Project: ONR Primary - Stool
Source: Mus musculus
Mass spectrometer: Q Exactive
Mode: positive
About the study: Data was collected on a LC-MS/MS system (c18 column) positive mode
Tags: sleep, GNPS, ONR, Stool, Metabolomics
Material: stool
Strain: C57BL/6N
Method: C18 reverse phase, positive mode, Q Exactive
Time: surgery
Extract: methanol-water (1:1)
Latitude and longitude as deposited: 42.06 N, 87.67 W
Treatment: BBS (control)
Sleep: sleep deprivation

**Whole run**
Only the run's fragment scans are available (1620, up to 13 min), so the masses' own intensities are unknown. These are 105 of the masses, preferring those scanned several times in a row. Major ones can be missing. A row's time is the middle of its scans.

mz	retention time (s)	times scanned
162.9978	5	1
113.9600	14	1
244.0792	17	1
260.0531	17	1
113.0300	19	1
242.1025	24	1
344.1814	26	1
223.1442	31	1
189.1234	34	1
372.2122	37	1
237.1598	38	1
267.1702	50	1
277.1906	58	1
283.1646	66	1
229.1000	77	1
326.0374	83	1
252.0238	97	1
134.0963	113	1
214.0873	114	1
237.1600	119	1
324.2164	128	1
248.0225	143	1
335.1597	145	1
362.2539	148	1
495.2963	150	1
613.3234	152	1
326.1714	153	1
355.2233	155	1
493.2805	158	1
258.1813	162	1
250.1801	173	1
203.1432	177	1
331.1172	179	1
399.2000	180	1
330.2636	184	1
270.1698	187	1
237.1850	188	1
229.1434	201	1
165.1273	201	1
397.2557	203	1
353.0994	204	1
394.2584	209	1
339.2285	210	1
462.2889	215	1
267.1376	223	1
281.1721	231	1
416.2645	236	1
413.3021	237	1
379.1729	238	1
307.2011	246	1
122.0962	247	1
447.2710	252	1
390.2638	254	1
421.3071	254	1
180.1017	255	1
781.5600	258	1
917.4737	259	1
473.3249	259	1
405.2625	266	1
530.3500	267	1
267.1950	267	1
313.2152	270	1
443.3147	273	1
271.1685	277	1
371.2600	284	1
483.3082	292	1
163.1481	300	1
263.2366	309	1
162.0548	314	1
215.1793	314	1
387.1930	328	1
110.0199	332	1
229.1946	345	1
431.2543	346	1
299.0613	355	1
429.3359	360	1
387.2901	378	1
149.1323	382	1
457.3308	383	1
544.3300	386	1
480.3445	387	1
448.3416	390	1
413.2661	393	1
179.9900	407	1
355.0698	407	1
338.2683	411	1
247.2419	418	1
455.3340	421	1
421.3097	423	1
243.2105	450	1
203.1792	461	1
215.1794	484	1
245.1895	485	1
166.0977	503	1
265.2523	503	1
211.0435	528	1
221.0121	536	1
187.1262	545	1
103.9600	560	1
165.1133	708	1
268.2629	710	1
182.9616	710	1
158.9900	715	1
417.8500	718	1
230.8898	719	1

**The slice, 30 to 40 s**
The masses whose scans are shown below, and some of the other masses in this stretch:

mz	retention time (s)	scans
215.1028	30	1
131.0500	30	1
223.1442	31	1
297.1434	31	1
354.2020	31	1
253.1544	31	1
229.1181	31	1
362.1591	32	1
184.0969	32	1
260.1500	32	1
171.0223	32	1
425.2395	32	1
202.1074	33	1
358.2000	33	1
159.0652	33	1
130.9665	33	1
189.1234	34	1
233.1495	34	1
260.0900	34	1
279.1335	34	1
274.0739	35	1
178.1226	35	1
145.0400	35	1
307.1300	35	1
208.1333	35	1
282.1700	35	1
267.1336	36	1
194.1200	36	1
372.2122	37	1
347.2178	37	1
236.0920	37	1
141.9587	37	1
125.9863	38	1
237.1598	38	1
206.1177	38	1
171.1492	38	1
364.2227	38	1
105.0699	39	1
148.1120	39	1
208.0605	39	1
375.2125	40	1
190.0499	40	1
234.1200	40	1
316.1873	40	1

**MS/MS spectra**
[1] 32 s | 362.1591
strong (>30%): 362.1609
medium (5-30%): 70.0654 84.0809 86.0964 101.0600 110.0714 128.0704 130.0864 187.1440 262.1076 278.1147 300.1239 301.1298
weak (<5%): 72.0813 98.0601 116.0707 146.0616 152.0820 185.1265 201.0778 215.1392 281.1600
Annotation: Fragments with one fitting formula: 130.0864 C6H12NO2+, 110.0714 C5H8N3+, 86.0964 C5H12N+, 84.0809 C5H10N+, 70.0654 C4H8N+.

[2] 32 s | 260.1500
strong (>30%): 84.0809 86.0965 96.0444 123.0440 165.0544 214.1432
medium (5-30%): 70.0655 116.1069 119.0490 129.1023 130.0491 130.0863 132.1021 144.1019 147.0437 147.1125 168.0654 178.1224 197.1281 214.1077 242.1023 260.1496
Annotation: Losses from the precursor: C2H6O to 214.1077. Tentative composition C12H22NO5+.

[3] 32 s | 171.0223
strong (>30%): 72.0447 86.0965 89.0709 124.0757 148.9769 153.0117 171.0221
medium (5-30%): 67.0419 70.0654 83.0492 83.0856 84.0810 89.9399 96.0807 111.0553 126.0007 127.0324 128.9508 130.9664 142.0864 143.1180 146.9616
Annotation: Losses from the precursor: H2O to 153.0117, CO2 to 127.0324, CH3NO to 126.0007. Fragments with one fitting formula: 111.0553 C5H7N2O+, 83.0492 C5H7O+, 72.0447 C3H6NO+.

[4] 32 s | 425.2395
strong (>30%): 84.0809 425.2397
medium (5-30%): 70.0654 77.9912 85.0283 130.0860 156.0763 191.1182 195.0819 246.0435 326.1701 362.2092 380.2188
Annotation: Losses from the precursor: CH3NO to 380.2188. Tentative composition C20H33N4O6+. This scan alone may not settle the call.

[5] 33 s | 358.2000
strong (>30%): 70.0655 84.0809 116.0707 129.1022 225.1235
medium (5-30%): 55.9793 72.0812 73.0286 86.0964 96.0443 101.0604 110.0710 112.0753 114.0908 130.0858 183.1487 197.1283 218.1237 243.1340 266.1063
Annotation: Fragments with one fitting formula: 129.1022 C6H13N2O+, 116.0707 C5H10NO2+, 86.0964 C5H12N+, 84.0809 C5H10N+, 70.0655 C4H8N+.

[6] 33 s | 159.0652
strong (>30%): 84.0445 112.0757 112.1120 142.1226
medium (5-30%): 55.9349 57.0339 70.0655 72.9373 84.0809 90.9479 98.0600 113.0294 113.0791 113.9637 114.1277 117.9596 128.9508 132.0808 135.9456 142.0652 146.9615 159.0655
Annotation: Fragments with one fitting formula: 98.0600 C5H8NO+, 84.0445 C4H6NO+, 57.0339 C3H5O+.

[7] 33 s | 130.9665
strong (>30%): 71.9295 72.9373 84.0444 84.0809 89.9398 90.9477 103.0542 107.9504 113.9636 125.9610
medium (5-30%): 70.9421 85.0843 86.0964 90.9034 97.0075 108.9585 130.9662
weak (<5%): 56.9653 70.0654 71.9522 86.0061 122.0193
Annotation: Reads as iron adduct ion (FeC2H5NO2+).

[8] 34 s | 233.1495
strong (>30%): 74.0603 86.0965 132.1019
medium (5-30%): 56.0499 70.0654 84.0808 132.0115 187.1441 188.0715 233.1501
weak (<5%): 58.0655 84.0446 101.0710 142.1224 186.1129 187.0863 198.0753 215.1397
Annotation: Losses from the precursor: CH2O2 to 187.1441. Likely formula C10H20N2O4 ([M+H]+, ion C10H21N2O4+). Class: Carboxylic acids and derivatives.

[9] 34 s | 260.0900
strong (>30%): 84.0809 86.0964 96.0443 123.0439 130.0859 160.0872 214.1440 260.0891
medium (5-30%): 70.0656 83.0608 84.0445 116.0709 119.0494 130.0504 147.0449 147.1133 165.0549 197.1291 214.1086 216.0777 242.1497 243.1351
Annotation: Tentative composition C14H14NO4+.

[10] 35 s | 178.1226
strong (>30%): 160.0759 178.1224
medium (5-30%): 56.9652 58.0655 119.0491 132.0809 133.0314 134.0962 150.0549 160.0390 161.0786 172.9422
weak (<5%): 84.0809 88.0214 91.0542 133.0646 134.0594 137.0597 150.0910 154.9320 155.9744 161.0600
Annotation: Losses from the precursor: C2H4 to 150.0910, C2H6O to 132.0809, C3H9N to 119.0491. Tentative composition C11H16NO+. This scan alone may not settle the call.

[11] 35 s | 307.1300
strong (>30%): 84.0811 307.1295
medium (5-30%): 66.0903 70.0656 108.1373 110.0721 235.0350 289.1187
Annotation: Losses from the precursor: H2O to 289.1187. Fragments with one fitting formula: 84.0811 C5H10N+, 70.0656 C4H8N+.

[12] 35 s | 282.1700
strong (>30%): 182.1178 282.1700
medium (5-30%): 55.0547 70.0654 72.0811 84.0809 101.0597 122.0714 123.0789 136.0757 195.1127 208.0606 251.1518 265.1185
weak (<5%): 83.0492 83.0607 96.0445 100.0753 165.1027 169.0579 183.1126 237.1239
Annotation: Tentative composition C15H24NO4+. This spectrum alone may not be enough to confirm it.

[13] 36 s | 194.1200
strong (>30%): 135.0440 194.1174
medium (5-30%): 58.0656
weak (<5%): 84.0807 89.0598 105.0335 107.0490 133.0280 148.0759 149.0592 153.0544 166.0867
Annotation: Likely formula C11H15NO2 ([M+H]+, ion C11H16NO2+).
Ranked candidates for C11H15NO2 [M+H]+: Butyl 4-aminobenzoate, CCCCOC(=O)c1ccc(N)cc1 0.19; pentyl pyridine-4-carboxylate, CCCCCOC(=O)c1ccncc1 0.04; other 0.77

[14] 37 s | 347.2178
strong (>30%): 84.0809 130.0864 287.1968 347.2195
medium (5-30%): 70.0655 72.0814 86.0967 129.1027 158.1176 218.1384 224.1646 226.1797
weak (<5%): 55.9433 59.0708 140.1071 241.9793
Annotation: Losses from the precursor: C2H4O2 to 287.1968. Likely formula C16H30N2O6 ([M+H]+, ion C16H31N2O6+).

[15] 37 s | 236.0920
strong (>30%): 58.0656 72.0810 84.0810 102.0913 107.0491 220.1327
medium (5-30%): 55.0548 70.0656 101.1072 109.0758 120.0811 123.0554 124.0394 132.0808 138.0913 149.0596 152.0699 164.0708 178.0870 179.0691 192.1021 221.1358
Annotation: Losses from the precursor: CO2 to 192.1021, C5H7NO3 to 107.0491. Tentative composition C12H14NO4+. This scan alone may not settle the call.

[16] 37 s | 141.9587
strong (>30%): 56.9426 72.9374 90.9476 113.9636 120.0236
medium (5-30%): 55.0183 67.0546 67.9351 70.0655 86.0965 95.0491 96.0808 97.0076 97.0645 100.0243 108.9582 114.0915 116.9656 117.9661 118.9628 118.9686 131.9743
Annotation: Likely inorganic or metal-containing ion.

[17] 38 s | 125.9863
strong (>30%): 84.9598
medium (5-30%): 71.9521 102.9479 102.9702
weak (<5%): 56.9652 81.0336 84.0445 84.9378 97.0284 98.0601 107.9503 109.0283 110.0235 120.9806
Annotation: Reads as calcium adduct ion (CaC3H4NO2+).

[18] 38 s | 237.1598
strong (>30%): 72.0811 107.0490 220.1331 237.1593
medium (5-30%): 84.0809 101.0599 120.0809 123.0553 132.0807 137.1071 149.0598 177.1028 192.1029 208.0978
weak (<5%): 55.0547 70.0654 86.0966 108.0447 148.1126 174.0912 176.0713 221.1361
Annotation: Losses from the precursor: NH3 to 220.1331, C2H7N to 192.1029. Tentatively N-(4-aminobutyl)-3-(4-hydroxyphenyl)propanimidic acid, NCCCCNC(=O)CCc1ccc(O)cc1 (C13H20N2O2, [M+H]+).
Ranked candidates for C13H20N2O2 [M+H]+: N-(4-aminobutyl)-3-(4-hydroxyphenyl)propanimidic acid, NCCCCNC(=O)CCc1ccc(O)cc1 0.61; N-(4-aminobutyl)-3-(2-hydroxyphenyl)propanamide, NCCCCNC(=O)CCc1ccccc1O 0.04; other 0.35

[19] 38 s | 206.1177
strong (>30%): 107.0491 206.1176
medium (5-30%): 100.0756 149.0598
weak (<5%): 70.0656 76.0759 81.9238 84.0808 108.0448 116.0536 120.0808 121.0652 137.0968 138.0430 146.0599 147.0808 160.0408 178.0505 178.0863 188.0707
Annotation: Likely formula C12H15NO2 ([M+H]+, ion C12H16NO2+).
Ranked candidates: N-cyclopropyl-3-(4-hydroxyphenyl)propanamide, O=C(CCc1ccc(O)cc1)NC1CC1 as [M+H]+ 0.43; O=C(CCc1ccc(O)cc1)NCCCO as [M+H-H2O]+ (in silico) 0.03; other 0.54

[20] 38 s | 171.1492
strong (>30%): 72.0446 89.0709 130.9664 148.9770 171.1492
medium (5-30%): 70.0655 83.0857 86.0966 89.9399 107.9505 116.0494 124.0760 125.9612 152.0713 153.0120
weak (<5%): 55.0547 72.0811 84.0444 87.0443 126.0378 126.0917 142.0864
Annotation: Tentative composition C9H19N2O+.

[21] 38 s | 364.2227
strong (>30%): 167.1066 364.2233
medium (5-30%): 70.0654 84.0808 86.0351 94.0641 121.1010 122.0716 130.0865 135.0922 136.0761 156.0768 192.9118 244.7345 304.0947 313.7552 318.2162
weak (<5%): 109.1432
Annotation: Tentative composition C19H30N3O4+. This scan alone may not settle the call.

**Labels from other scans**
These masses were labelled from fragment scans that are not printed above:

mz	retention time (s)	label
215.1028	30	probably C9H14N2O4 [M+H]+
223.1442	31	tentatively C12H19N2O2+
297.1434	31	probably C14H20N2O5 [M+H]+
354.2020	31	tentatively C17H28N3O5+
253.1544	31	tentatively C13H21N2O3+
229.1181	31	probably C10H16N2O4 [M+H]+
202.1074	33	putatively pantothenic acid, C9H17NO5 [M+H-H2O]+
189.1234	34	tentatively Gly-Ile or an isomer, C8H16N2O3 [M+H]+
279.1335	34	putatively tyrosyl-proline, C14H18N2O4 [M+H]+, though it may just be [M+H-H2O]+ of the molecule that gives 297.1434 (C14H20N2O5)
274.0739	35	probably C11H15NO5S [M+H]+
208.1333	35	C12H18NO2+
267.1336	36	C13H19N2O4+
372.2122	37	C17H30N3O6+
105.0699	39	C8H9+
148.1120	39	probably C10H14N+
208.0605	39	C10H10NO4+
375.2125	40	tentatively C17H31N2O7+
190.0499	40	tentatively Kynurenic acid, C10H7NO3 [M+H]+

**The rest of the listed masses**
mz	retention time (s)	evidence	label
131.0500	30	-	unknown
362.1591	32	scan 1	unknown
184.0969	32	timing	probably [M+H-2H2O]+ of the molecule that gives 202.1074 (putatively pantothenic acid)
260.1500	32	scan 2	tentatively C12H22NO5+
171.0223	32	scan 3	unknown
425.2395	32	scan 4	tentatively C20H33N4O6+
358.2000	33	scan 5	unknown
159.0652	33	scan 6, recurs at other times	unknown (perhaps background, or a peak's tail)
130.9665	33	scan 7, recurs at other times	probably an iron adduct ion (perhaps background, or a peak's tail)
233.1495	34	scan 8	probably C10H20N2O4 [M+H]+
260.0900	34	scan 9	tentatively C14H14NO4+
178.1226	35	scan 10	tentatively C11H16NO+
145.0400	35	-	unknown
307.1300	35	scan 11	unknown
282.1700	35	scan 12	tentatively C15H24NO4+
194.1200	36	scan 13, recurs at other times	probably C11H15NO2 [M+H]+ (perhaps background, or a peak's tail)
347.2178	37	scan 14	probably C16H30N2O6 [M+H]+
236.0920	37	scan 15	tentatively C12H14NO4+
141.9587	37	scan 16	probably an inorganic or metal-containing ion
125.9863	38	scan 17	probably a calcium adduct ion
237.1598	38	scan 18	tentatively N-(4-aminobutyl)-3-(4-hydroxyphenyl)propanimidic acid, C13H20N2O2 [M+H]+
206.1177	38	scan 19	probably C12H15NO2 [M+H]+
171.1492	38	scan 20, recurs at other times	tentatively C9H19N2O+ (perhaps background, or a peak's tail)
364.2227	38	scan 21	tentatively C19H30N3O4+
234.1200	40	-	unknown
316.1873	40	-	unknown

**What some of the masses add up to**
- At 33 s, 2 masses probably come from one molecule, putatively pantothenic acid (C9H17NO5): 202.1074 [M+H-H2O]+ and 184.0969 [M+H-2H2O]+.